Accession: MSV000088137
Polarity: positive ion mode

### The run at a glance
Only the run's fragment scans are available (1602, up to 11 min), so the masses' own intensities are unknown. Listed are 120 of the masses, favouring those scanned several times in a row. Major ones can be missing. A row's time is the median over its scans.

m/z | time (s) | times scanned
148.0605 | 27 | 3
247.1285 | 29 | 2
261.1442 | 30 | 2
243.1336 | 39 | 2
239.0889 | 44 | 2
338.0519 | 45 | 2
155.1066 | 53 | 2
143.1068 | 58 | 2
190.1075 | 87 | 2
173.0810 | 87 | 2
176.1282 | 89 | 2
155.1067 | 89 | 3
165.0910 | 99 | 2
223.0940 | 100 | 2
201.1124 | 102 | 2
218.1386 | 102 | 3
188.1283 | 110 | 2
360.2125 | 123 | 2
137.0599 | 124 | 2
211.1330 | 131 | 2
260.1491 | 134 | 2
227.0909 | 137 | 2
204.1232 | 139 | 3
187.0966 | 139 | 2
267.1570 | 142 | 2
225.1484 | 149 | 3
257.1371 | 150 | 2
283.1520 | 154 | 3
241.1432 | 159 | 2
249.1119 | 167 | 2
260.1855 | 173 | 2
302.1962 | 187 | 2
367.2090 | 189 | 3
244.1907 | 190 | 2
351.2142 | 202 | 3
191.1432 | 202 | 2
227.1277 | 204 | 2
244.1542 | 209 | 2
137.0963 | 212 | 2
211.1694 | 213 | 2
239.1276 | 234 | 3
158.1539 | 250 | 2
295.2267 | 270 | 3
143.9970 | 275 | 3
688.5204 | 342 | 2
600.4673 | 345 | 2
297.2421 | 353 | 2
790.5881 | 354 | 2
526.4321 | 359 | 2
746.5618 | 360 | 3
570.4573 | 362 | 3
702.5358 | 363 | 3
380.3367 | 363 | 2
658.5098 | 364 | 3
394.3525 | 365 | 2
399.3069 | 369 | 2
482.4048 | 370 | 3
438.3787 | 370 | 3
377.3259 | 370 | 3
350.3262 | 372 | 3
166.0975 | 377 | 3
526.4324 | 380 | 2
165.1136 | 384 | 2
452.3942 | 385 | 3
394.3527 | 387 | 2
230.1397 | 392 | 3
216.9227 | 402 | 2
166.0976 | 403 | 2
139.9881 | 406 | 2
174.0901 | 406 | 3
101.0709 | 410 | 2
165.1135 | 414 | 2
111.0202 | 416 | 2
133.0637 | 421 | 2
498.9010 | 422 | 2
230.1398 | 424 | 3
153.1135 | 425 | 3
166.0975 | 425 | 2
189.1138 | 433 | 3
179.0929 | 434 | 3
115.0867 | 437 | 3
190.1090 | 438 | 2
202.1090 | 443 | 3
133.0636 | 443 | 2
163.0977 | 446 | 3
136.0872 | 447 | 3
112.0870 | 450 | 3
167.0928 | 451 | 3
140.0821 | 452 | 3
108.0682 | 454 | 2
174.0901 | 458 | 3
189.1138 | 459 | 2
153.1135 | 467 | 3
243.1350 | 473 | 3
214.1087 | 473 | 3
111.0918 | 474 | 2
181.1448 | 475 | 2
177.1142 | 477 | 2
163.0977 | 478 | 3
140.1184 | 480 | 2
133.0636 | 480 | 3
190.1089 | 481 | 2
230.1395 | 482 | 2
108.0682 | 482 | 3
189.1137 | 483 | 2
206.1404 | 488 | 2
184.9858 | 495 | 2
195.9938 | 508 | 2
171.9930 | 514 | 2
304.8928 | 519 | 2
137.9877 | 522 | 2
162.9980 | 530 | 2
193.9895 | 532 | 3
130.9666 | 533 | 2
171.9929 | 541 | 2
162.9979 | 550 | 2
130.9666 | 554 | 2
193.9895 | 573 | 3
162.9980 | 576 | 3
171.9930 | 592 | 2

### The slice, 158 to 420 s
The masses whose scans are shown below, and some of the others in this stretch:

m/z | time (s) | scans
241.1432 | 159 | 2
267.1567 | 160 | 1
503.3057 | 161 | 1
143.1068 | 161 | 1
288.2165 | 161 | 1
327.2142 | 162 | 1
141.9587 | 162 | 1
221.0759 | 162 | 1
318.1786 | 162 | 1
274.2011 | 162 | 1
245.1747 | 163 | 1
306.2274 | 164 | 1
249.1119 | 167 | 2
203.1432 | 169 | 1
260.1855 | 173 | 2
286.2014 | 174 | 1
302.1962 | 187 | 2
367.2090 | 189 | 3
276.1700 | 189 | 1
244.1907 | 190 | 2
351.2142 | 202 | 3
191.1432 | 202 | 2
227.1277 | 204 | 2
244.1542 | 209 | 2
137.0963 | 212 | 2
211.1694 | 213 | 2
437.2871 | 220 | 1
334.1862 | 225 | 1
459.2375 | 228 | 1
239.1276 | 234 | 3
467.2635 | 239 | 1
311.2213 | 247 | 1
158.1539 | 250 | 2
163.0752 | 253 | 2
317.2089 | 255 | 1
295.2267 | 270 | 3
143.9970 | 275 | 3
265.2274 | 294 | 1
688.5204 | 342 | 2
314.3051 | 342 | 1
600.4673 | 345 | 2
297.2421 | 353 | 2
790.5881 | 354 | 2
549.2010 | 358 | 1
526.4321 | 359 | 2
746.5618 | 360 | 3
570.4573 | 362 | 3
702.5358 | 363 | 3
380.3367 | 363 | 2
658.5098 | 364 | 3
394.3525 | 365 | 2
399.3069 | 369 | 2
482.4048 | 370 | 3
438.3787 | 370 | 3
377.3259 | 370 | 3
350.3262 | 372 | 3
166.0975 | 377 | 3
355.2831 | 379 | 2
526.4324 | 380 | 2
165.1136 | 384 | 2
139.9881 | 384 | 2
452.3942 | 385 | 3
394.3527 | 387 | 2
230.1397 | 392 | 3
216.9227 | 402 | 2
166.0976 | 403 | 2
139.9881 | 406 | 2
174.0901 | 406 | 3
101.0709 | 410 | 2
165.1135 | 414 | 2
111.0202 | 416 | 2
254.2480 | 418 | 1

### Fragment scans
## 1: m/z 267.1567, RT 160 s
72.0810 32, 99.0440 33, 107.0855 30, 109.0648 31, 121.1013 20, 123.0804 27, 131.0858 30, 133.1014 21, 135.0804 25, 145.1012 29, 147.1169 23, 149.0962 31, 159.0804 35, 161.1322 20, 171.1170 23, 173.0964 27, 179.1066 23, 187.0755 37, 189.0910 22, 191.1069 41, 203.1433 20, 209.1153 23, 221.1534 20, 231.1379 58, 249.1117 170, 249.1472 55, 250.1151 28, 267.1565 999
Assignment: C13H24NaO4+; most likely C13H24O4 as [M+Na]+. No structure assigned. A better scan would help confirm this.
Peak formulas, by exact mass: 99.0440 = C5H7O2+ loss of C8H17NaO2; 107.0855 = C8H11+; 109.0648 = C7H9O+; 121.1013 = C9H13+; 123.0804 = C8H11O+; 131.0858 = C10H11+; 133.1014 = C10H13+; 135.0804 = C9H11O+; 145.1012 = C11H13+; 147.1169 = C11H15+; 149.0962 = C10H13O+; 161.1322 = C12H17+; 171.1170 = C13H15+; 179.1066 = C11H15O2+; 209.1153 = C10H18NaO3+ loss of C3H6O; 249.1472 = C13H22NaO3+ loss of H2O; 267.1565 = C13H24NaO4+ (precursor)

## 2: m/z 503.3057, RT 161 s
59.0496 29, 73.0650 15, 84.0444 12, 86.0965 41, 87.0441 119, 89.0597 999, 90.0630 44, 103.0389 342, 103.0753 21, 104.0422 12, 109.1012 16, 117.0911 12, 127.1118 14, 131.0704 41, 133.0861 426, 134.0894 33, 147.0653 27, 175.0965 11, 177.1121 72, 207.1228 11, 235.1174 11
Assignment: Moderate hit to undecaethylene glycol, OCCOCCOCCOCCOCCOCCOCCOCCOCCOCCOCCO; C22H46O12 as [M+H]+. The formula is firmer than the structure.
Peak formulas, by exact mass: 87.0441 = C4H7O2+; 89.0597 = C4H9O2+; 117.0911 = C6H13O2+; 131.0704 = C6H11O3+; 133.0861 = C6H13O3+; 175.0965 = C8H15O4+; 177.1121 = C8H17O4+

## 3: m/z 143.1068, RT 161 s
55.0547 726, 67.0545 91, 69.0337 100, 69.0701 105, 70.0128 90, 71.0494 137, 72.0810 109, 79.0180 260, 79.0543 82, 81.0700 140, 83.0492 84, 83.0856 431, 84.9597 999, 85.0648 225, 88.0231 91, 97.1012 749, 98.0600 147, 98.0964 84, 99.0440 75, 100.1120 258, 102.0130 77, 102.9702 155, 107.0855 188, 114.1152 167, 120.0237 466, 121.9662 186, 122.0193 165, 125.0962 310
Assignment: C8H15O2+; most likely C8H14O2 as [M+H]+. No structure assigned.
Peak formulas, by exact mass: 55.0547 = C4H7+ loss of C4H8O2; 67.0545 = C5H7+ loss of C3H8O2; 69.0337 = C4H5O+ loss of C4H10O; 69.0701 = C5H9+ loss of C3H6O2; 71.0494 = C4H7O+ loss of C4H8O; 79.0543 = C6H7+; 81.0700 = C6H9+ loss of C2H6O2; 83.0492 = C5H7O+ loss of C3H8O; 83.0856 = C6H11+ loss of C2H4O2; 85.0648 = C5H9O+ loss of C3H6O; 97.1012 = C7H13+ loss of CH2O2; 99.0440 = C5H7O2+ loss of C3H8; 107.0855 = C8H11+ loss of 2 H2O; 125.0962 = C8H13O+ loss of H2O
Ranked candidates for C8H14O2 [M+H]+: CCCC1CCCC(=O)O1, p=11%; none of these, p=89%

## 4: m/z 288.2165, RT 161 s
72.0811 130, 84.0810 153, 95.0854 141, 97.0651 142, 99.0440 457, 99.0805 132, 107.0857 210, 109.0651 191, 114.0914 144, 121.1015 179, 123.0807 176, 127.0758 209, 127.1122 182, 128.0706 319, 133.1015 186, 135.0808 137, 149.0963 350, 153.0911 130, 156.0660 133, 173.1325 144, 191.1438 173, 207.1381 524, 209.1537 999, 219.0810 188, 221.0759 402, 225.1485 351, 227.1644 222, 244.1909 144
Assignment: Ion formula probably C15H30NO4+.
Peak formulas, by exact mass: 72.0811 = C4H10N+; 84.0810 = C5H10N+; 95.0854 = C7H11+ loss of C8H19NO4; 97.0651 = C6H9O+ loss of C9H21NO3; 99.0440 = C5H7O2+ loss of C10H23NO2; 99.0805 = C6H11O+ loss of C9H19NO3; 107.0857 = C8H11+; 109.0651 = C7H9O+; 114.0914 = C6H12NO+ loss of C9H18O3; 121.1015 = C9H13+; 123.0807 = C8H11O+; 127.0758 = C7H11O2+ loss of C8H19NO2; 127.1122 = C8H15O+ loss of C7H15NO3; 128.0706 = C6H10NO2+ loss of C9H20O2; 133.1015 = C10H13+; 135.0808 = C9H11O+; 149.0963 = C10H13O+; 153.0911 = C9H13O2+; 156.0660 = C7H10NO3+; 173.1325 = C13H17+; 191.1438 = C13H19O+; 207.1381 = C13H19O2+; 209.1537 = C13H21O2+; 225.1485 = C13H21O3+; 227.1644 = C13H23O3+ loss of C2H7NO; 244.1909 = C13H26NO3+ loss of C2H4O

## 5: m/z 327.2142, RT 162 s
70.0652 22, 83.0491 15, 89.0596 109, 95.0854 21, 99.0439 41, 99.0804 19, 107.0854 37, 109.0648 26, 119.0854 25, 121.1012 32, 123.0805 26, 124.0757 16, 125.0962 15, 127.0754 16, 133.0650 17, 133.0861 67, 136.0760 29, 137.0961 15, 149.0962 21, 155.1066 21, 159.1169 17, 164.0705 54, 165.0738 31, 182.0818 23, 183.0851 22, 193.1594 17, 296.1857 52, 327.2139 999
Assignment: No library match. No confident formula. Low-mass fragments fit 159.1169 C12H15+, 136.0760 C8H10NO+, 133.0861 C6H13O3+, 127.0754 C7H11O2+, 125.0962 C8H13O+, 124.0757 C7H10NO+, 123.0805 C8H11O+, 121.1012 C9H13+, 119.0854 C9H11+, 109.0648 C7H9O+, 107.0854 C8H11+, 99.0804 C6H11O+, 99.0439 C5H7O2+, 95.0854 C7H11+, 89.0596 C4H9O2+, 83.0491 C5H7O+, 70.0652 C4H8N+.

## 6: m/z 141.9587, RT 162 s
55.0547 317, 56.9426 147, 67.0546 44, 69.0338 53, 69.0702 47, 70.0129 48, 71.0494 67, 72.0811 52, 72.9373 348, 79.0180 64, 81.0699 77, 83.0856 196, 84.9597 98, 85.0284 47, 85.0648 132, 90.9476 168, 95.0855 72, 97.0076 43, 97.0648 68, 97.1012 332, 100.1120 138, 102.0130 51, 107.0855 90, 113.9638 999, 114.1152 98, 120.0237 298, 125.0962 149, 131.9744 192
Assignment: Probably not a sample metabolite as such: iron adduct ion, FeC3H4NO2+.

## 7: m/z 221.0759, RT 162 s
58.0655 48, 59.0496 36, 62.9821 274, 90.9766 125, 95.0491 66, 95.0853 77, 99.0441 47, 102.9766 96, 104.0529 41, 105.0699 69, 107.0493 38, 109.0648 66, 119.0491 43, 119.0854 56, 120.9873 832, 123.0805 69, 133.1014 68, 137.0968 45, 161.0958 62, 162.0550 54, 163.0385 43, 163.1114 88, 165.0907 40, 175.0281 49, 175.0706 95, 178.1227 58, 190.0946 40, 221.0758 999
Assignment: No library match. No confident formula. Losses from the precursor: CH2O2 to 175.0706. Low-mass fragments fit 161.0958 C11H13O+, 133.1014 C10H13+, 119.0854 C9H11+, 109.0648 C7H9O+, 105.0699 C8H9+, 95.0853 C7H11+, 95.0491 C6H7O+, 58.0655 C3H8N+.

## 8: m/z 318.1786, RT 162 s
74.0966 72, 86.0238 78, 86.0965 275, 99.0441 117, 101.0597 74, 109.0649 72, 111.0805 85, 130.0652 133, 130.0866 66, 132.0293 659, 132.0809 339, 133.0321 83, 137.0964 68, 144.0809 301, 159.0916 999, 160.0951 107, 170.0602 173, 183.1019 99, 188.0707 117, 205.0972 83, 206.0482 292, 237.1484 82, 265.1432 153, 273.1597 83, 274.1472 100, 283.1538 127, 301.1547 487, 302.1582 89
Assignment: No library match. No confident formula. Low-mass fragments fit 137.0964 C9H13O+, 132.0809 C9H10N+, 130.0866 C6H12NO2+, 111.0805 C7H11O+, 109.0649 C7H9O+, 101.0597 C5H9O2+, 99.0441 C5H7O2+, 86.0965 C5H12N+, 86.0238 C3H4NO2+, 74.0966 C4H12N+.

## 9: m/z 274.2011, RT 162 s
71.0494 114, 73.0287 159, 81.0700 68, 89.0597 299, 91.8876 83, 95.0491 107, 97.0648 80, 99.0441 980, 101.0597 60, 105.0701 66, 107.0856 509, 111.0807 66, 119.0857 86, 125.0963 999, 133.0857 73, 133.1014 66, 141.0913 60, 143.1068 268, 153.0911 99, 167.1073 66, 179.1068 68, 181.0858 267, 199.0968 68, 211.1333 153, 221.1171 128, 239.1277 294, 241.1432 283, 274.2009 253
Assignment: C14H28NO4+; most likely C14H24O4 as [M+NH4]+. No structure assigned.
Peak formulas, by exact mass: 71.0494 = C4H7O+; 73.0287 = C3H5O2+; 81.0700 = C6H9+ loss of C8H19NO4; 95.0491 = C6H7O+; 97.0648 = C6H9O+ loss of C8H19NO3; 99.0441 = C5H7O2+ loss of C9H21NO2; 101.0597 = C5H9O2+ loss of C9H19NO2; 105.0701 = C8H9+; 107.0856 = C8H11+; 111.0807 = C7H11O+ loss of C7H17NO3; 119.0857 = C9H11+; 125.0963 = C8H13O+ loss of C6H15NO3; 133.1014 = C10H13+; 141.0913 = C8H13O2+ loss of C6H15NO2; 143.1068 = C8H15O2+ loss of C6H13NO2; 179.1068 = C11H15O2+; 211.1333 = C12H19O3+; 274.2009 = C14H28NO4+ (precursor)

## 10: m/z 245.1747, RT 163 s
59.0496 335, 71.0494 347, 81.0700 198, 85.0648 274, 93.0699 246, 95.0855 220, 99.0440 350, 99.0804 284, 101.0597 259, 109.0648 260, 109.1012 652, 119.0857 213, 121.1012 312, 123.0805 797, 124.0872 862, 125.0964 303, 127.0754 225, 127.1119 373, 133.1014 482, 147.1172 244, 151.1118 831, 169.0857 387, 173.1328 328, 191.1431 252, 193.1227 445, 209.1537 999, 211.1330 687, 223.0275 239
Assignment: Elutes with scan 1, and the two masses fit one molecule, C13H24O4, as [M+Na]+ there and [M+H]+ here. Without that clue: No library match. No confident formula. Losses from the precursor: 2 H2O to 209.1537, 3 H2O to 191.1431. Low-mass fragments fit 127.1119 C8H15O+, 127.0754 C7H11O2+, 125.0964 C8H13O+, 124.0872 C6H10N3+, 109.1012 C8H13+, 101.0597 C5H9O2+, 99.0804 C6H11O+, 99.0440 C5H7O2+, 95.0855 C7H11+, 85.0648 C5H9O+, 81.0700 C6H9+, 71.0494 C4H7O+, 59.0496 C3H7O+.

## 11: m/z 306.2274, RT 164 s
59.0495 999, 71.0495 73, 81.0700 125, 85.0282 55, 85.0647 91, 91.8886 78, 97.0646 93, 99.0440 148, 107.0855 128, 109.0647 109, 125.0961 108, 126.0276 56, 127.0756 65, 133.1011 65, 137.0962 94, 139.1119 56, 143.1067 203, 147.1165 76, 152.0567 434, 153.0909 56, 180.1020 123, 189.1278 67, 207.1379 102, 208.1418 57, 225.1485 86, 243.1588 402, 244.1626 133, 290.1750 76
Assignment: C15H32NO5+; most likely C15H28O5 as [M+NH4]+. No structure assigned.
Peak formulas, by exact mass: 59.0495 = C3H7O+; 71.0495 = C4H7O+; 81.0700 = C6H9+; 85.0282 = C4H5O2+; 85.0647 = C5H9O+; 97.0646 = C6H9O+; 99.0440 = C5H7O2+; 107.0855 = C8H11+; 109.0647 = C7H9O+; 125.0961 = C8H13O+; 127.0756 = C7H11O2+; 133.1011 = C10H13+; 137.0962 = C9H13O+; 139.1119 = C9H15O+; 143.1067 = C8H15O2+ loss of C7H17NO3; 147.1165 = C11H15+; 153.0909 = C9H13O2+; 189.1278 = C13H17O+; 207.1379 = C13H19O2+; 225.1485 = C13H21O3+; 243.1588 = C13H23O4+

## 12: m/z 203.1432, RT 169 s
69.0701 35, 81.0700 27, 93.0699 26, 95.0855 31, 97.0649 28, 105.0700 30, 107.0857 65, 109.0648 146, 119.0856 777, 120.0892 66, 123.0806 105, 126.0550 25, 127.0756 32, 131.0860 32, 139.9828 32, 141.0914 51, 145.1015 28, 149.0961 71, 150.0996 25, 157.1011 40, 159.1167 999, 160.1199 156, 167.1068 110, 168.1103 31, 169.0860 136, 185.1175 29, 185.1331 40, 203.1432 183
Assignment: The ion is C14H19O+.
Peak formulas, by exact mass: 107.0857 = C8H11+ loss of C6H8O; 109.0648 = C7H9O+ loss of C7H10; 119.0856 = C9H11+ loss of C5H8O; 123.0806 = C8H11O+ loss of C6H8; 149.0961 = C10H13O+ loss of C4H6; 157.1011 = C12H13+ loss of C2H6O; 159.1167 = C12H15+ loss of C2H4O; 185.1331 = C14H17+ loss of H2O; 203.1432 = C14H19O+ (precursor)

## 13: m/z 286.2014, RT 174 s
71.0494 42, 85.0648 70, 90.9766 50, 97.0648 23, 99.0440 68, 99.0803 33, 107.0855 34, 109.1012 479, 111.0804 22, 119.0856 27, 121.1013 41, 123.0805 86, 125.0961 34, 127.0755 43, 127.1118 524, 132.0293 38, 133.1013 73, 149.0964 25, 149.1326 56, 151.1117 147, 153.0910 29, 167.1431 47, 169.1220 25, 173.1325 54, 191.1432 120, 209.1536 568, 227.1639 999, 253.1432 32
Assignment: C15H28NO4+; most likely C15H24O4 as [M+NH4]+. No structure assigned.
Peak formulas, by exact mass: 71.0494 = C4H7O+; 85.0648 = C5H9O+; 99.0440 = C5H7O2+ loss of C10H21NO2; 109.1012 = C8H13+ loss of C7H15NO4; 121.1013 = C9H13+ loss of C6H15NO4; 123.0805 = C8H11O+ loss of C7H17NO3; 127.0755 = C7H11O2+ loss of C8H17NO2; 127.1118 = C8H15O+ loss of C7H13NO3; 133.1013 = C10H13+; 149.1326 = C11H17+ loss of C4H11NO4; 151.1117 = C10H15O+ loss of C5H13NO3; 167.1431 = C11H19O+ loss of C4H9NO3; 173.1325 = C13H17+; 191.1432 = C13H19O+; 209.1536 = C13H21O2+ loss of C2H7NO2; 227.1639 = C13H23O3+ loss of C2H5NO

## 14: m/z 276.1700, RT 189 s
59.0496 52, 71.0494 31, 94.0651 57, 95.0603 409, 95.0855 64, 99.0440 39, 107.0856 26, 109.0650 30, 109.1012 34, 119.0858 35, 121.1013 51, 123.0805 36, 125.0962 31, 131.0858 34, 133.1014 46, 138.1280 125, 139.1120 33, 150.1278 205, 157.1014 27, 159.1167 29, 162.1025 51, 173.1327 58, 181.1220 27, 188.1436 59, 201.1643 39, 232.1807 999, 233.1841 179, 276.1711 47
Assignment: The ion is C15H22N3O2+.
Peak formulas, by exact mass: 59.0496 = C3H7O+; 94.0651 = C6H8N+ loss of C9H14N2O2; 95.0603 = C5H7N2+ loss of C10H15NO2; 95.0855 = C7H11+ loss of C8H11N3O2; 121.1013 = C9H13+ loss of C6H9N3O2; 133.1014 = C10H13+ loss of C5H9N3O2; 138.1280 = C9H16N+ loss of C6H6N2O2; 150.1278 = C10H16N+ loss of C5H6N2O2; 162.1025 = C9H12N3+ loss of C6H10O2; 173.1327 = C13H17+ loss of C2H5N3O2; 188.1436 = C13H18N+ loss of C2H4N2O2; 232.1807 = C14H22N3+ loss of CO2; 276.1711 = C15H22N3O2+ (precursor)
Ranked candidates for C15H21N3O2 [M+H]+: CCCCCc1cccn1C(Cc1cnc[nH]1)C(=O)O (in silico), p=12%; none of these, p=88%

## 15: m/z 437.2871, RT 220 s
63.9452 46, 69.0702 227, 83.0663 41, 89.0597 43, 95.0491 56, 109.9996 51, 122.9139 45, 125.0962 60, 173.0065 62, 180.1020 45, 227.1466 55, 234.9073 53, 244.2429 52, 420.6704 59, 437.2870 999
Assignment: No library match. No confident formula. Low-mass fragments fit 125.0962 C8H13O+, 95.0491 C6H7O+, 89.0597 C4H9O2+, 69.0702 C5H9+.

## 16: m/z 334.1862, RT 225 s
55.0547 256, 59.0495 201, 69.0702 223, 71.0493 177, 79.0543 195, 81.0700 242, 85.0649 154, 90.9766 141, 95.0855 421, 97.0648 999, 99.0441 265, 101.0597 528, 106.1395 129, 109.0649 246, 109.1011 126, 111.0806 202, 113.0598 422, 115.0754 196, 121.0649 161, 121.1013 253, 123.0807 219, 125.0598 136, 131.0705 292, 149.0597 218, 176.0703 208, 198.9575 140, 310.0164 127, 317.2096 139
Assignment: The ion is C15H28NO7+.
Peak formulas, by exact mass: 55.0547 = C4H7+; 59.0495 = C3H7O+; 69.0702 = C5H9+; 71.0493 = C4H7O+; 79.0543 = C6H7+; 81.0700 = C6H9+; 85.0649 = C5H9O+; 95.0855 = C7H11+; 97.0648 = C6H9O+; 99.0441 = C5H7O2+; 101.0597 = C5H9O2+; 109.0649 = C7H9O+; 109.1011 = C8H13+; 111.0806 = C7H11O+; 113.0598 = C6H9O2+; 115.0754 = C6H11O2+; 121.0649 = C8H9O+; 121.1013 = C9H13+; 123.0807 = C8H11O+; 125.0598 = C7H9O2+; 131.0705 = C6H11O3+; 149.0597 = C9H9O2+; 176.0703 = C10H10NO2+

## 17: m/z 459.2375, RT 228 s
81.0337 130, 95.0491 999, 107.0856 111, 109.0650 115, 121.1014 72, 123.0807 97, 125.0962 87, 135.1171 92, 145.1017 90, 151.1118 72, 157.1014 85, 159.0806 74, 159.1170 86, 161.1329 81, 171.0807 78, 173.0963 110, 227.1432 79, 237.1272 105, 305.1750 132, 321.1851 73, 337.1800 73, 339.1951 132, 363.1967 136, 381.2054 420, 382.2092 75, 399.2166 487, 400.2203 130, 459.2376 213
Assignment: The ion is C26H35O7+.
Peak formulas, by exact mass: 81.0337 = C5H5O+; 95.0491 = C6H7O+; 107.0856 = C8H11+; 109.0650 = C7H9O+; 121.1014 = C9H13+; 123.0807 = C8H11O+; 125.0962 = C8H13O+; 135.1171 = C10H15+; 145.1017 = C11H13+; 151.1118 = C10H15O+; 157.1014 = C12H13+; 159.0806 = C11H11O+; 159.1170 = C12H15+; 161.1329 = C12H17+; 171.0807 = C12H11O+; 173.0963 = C12H13O+; 227.1432 = C16H19O+; 237.1272 = C17H17O+; 305.1750 = C18H25O4+ loss of C8H10O3; 321.1851 = C22H25O2+ loss of C4H10O5; 337.1800 = C22H25O3+ loss of C4H10O4; 339.1951 = C22H27O3+ loss of C4H8O4; 363.1967 = C24H27O3+; 381.2054 = C24H29O4+ loss of C2H6O3; 399.2166 = C24H31O5+ loss of C2H4O2; 459.2376 = C26H35O7+ (precursor)

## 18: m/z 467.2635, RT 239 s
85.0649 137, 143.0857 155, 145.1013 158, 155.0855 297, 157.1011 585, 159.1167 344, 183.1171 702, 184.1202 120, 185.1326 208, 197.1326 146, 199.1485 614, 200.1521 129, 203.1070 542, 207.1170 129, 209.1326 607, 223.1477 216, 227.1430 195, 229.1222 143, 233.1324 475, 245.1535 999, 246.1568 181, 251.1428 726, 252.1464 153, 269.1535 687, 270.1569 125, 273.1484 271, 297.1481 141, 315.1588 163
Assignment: C25H39O8+; most likely C25H38O8 as [M+H]+. No structure assigned.
Peak formulas, by exact mass: 85.0649 = C5H9O+; 143.0857 = C11H11+; 145.1013 = C11H13+; 155.0855 = C12H11+; 157.1011 = C12H13+; 159.1167 = C12H15+; 183.1171 = C14H15+; 185.1326 = C14H17+; 197.1326 = C15H17+; 199.1485 = C15H19+; 203.1070 = C13H15O2+; 207.1170 = C16H15+; 209.1326 = C16H17+; 223.1477 = C17H19+; 227.1430 = C16H19O+; 229.1222 = C15H17O2+; 233.1324 = C18H17+; 245.1535 = C16H21O2+; 251.1428 = C18H19O+; 273.1484 = C17H21O3+ loss of C8H18O5

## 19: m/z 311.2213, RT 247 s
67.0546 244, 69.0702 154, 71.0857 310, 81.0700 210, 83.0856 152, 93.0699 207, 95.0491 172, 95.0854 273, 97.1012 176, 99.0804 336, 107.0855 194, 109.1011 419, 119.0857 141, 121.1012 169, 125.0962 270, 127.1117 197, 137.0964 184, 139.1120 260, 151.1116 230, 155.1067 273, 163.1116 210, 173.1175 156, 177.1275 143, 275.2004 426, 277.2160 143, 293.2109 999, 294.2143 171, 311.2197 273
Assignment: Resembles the [M+H-H2O]+ spectrum of FA 18:1;O2 (m/z 297.2424); the precursor differs by +O -H2. Ion formula C18H31O4+. Treat the relationship as a lead only.
Peak formulas, by exact mass: 67.0546 = C5H7+; 69.0702 = C5H9+; 71.0857 = C5H11+; 81.0700 = C6H9+; 83.0856 = C6H11+; 93.0699 = C7H9+; 95.0491 = C6H7O+; 95.0854 = C7H11+; 97.1012 = C7H13+; 99.0804 = C6H11O+; 107.0855 = C8H11+; 109.1011 = C8H13+; 119.0857 = C9H11+ loss of C9H20O4; 121.1012 = C9H13+ loss of C9H18O4; 137.0964 = C9H13O+ loss of C9H18O3; 151.1116 = C10H15O+ loss of C8H16O3; 163.1116 = C11H15O+ loss of C7H16O3; 177.1275 = C12H17O+ loss of C6H14O3; 275.2004 = C18H27O2+ loss of 2 H2O; 293.2109 = C18H29O3+ loss of H2O; 311.2197 = C18H31O4+ (precursor)

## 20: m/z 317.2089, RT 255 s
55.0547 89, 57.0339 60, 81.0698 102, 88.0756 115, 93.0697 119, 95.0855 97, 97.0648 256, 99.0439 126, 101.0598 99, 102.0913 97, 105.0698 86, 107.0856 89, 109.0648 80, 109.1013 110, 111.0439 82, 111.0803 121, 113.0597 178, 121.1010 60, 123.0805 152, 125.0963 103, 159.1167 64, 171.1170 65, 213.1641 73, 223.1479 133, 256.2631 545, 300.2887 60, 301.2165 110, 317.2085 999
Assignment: C18H30NaO3+; most likely C18H30O3 as [M+Na]+. No structure assigned. This ion alone may not settle the call.
Peak formulas, by exact mass: 55.0547 = C4H7+; 57.0339 = C3H5O+; 81.0698 = C6H9+; 93.0697 = C7H9+; 95.0855 = C7H11+; 97.0648 = C6H9O+; 99.0439 = C5H7O2+; 101.0598 = C5H9O2+; 105.0698 = C8H9+; 107.0856 = C8H11+; 109.0648 = C7H9O+; 109.1013 = C8H13+; 111.0439 = C6H7O2+; 111.0803 = C7H11O+; 113.0597 = C6H9O2+; 121.1010 = C9H13+ loss of C9H17NaO3; 123.0805 = C8H11O+ loss of C10H19NaO2; 125.0963 = C8H13O+ loss of C10H17NaO2; 159.1167 = C12H15+; 171.1170 = C13H15+; 213.1641 = C16H21+; 317.2085 = C18H30NaO3+ (precursor)

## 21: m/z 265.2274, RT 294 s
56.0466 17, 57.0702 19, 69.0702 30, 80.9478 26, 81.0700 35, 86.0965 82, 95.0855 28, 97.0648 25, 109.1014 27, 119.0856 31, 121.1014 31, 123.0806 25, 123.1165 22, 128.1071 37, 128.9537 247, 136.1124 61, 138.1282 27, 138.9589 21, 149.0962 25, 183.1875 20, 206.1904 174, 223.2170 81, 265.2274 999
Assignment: Ion formula probably C16H29N2O+.
Peak formulas, by exact mass: 57.0702 = C4H9+; 69.0702 = C5H9+ loss of C11H20N2O; 81.0700 = C6H9+ loss of C10H20N2O; 86.0965 = C5H12N+ loss of C11H17NO; 95.0855 = C7H11+ loss of C9H18N2O; 97.0648 = C6H9O+ loss of C10H20N2; 109.1014 = C8H13+ loss of C8H16N2O; 119.0856 = C9H11+ loss of C7H18N2O; 121.1014 = C9H13+ loss of C7H16N2O; 123.0806 = C8H11O+ loss of C8H18N2; 123.1165 = C9H15+ loss of C7H14N2O; 128.1071 = C7H14NO+ loss of C9H15N; 136.1124 = C9H14N+ loss of C7H15NO; 138.1282 = C9H16N+ loss of C7H13NO; 149.0962 = C10H13O+ loss of C6H16N2; 206.1904 = C14H24N+ loss of C2H5NO; 223.2170 = C14H27N2+ loss of C2H2O; 265.2274 = C16H29N2O+ (precursor)

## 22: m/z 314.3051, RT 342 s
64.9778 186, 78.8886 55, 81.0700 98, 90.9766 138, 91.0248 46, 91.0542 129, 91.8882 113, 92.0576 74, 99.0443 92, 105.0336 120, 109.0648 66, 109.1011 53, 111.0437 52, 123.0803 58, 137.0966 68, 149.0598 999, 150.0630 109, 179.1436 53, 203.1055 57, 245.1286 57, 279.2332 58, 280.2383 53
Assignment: Ion formula probably C19H40NO2+. A better scan would help confirm this.

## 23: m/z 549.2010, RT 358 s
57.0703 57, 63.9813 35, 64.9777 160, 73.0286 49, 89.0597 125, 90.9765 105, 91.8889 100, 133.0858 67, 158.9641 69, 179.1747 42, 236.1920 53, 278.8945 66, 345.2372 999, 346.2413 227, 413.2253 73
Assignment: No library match. No confident formula. Low-mass fragments fit 133.0858 C6H13O3+, 89.0597 C4H9O2+, 57.0703 C4H9+.

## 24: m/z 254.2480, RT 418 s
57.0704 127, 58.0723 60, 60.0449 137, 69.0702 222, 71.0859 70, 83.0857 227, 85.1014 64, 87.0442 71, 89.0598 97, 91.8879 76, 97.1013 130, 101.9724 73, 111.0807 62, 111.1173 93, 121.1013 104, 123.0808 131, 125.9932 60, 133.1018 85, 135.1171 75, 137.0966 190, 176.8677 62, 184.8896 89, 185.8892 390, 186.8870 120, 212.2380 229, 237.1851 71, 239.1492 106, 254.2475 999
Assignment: Ion formula probably C16H32NO+.
Peak formulas, by exact mass: 57.0704 = C4H9+ loss of C12H23NO; 60.0449 = C2H6NO+ loss of C14H26; 69.0702 = C5H9+ loss of C11H23NO; 71.0859 = C5H11+ loss of C11H21NO; 83.0857 = C6H11+ loss of C10H21NO; 85.1014 = C6H13+ loss of C10H19NO; 97.1013 = C7H13+ loss of C9H19NO; 111.0807 = C7H11O+ loss of C9H21N; 111.1173 = C8H15+ loss of C8H17NO; 121.1013 = C9H13+; 123.0808 = C8H11O+; 133.1018 = C10H13+; 135.1171 = C10H15+; 137.0966 = C9H13O+; 212.2380 = C14H30N+ loss of C2H2O; 254.2475 = C16H32NO+ (precursor)

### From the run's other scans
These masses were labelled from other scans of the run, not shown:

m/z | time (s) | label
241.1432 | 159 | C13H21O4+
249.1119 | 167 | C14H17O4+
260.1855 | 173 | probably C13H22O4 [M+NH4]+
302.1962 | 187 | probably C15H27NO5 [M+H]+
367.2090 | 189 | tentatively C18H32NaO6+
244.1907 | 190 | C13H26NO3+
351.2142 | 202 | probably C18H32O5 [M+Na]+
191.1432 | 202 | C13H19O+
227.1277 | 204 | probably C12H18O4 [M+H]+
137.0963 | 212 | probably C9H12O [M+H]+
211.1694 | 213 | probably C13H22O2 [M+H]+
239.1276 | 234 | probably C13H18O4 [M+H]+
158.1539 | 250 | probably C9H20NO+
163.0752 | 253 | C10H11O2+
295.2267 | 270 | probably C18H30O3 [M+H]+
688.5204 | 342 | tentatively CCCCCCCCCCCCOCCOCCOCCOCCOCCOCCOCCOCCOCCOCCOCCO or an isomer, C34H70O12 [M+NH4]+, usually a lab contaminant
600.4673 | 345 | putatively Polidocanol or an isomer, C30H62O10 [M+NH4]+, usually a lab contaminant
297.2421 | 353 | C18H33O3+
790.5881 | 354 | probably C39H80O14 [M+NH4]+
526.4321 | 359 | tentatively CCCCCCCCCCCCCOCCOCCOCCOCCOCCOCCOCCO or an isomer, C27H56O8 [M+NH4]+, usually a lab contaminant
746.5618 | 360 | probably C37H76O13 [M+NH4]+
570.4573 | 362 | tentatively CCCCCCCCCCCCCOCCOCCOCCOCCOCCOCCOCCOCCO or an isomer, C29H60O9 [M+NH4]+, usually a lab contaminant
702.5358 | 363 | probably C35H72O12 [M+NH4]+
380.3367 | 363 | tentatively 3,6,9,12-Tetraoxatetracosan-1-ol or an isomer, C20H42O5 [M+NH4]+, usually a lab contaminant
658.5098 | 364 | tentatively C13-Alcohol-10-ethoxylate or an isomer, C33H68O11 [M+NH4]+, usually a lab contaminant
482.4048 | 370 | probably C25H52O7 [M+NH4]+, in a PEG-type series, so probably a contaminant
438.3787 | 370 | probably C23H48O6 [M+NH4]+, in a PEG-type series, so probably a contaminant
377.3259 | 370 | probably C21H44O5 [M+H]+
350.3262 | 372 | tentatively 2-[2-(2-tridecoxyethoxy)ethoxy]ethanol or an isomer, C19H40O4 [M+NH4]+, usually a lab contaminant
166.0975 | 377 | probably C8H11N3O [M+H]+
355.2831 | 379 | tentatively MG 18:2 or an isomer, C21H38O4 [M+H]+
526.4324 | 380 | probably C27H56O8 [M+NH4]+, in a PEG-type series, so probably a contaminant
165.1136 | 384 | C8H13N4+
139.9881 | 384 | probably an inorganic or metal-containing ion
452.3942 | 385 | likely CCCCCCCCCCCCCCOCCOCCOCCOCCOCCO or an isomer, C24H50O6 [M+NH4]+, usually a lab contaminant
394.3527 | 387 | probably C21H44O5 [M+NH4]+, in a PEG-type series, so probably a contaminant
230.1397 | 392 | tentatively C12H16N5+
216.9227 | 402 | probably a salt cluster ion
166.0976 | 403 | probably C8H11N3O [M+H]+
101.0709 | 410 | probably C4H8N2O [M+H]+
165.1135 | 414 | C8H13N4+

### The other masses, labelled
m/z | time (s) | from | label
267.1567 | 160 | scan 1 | probably C13H24O4 [M+Na]+
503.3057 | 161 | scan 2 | tentatively undecaethylene glycol or an isomer, C22H46O12 [M+H]+, usually a lab contaminant
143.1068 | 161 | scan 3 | probably C8H14O2 [M+H]+
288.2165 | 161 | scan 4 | tentatively C15H30NO4+
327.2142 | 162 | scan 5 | unassigned
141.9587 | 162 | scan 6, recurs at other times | probably an iron adduct ion (perhaps background, or a peak's tail)
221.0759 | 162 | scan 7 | unassigned
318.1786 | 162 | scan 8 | unassigned
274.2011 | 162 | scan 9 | probably C14H24O4 [M+NH4]+
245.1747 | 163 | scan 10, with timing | probably [M+H]+ of the molecule that gives 267.1567 (C13H24O4)
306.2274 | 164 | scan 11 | probably C15H28O5 [M+NH4]+
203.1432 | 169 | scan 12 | C14H19O+
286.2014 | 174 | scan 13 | probably C15H24O4 [M+NH4]+
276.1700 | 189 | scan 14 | C15H22N3O2+
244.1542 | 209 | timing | probably [M+NH4]+ of the molecule that gives 227.1277 (C12H18O4)
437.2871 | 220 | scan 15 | unassigned
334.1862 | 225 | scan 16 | C15H28NO7+
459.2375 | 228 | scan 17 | C26H35O7+
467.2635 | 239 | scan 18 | probably C25H38O8 [M+H]+
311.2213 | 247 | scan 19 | C18H31O4+
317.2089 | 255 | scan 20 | probably C18H30O3 [M+Na]+
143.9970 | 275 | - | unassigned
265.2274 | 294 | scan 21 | tentatively C16H29N2O+
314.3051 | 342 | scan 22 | tentatively C19H40NO2+
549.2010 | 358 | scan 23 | unassigned
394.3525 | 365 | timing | probably [M+NH4]+ of the molecule that gives 377.3259 (C21H44O5)
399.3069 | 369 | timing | probably [M+Na]+ of the molecule that gives 377.3259 (C21H44O5)
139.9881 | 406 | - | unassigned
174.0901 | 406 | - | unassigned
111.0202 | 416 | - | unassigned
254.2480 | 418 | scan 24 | tentatively C16H32NO+

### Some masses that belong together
- At 160 s, 2 masses probably come from one molecule, C13H24O4: 267.1567 [M+Na]+ and 245.1747 [M+H]+.
- At 204 s, 2 masses probably come from one molecule, C12H18O4: 227.1277 [M+H]+ and 244.1542 [M+NH4]+.
- At 370 s, 3 masses probably come from one molecule, C21H44O5: 377.3259 [M+H]+, 399.3069 [M+Na]+ and 394.3525 [M+NH4]+.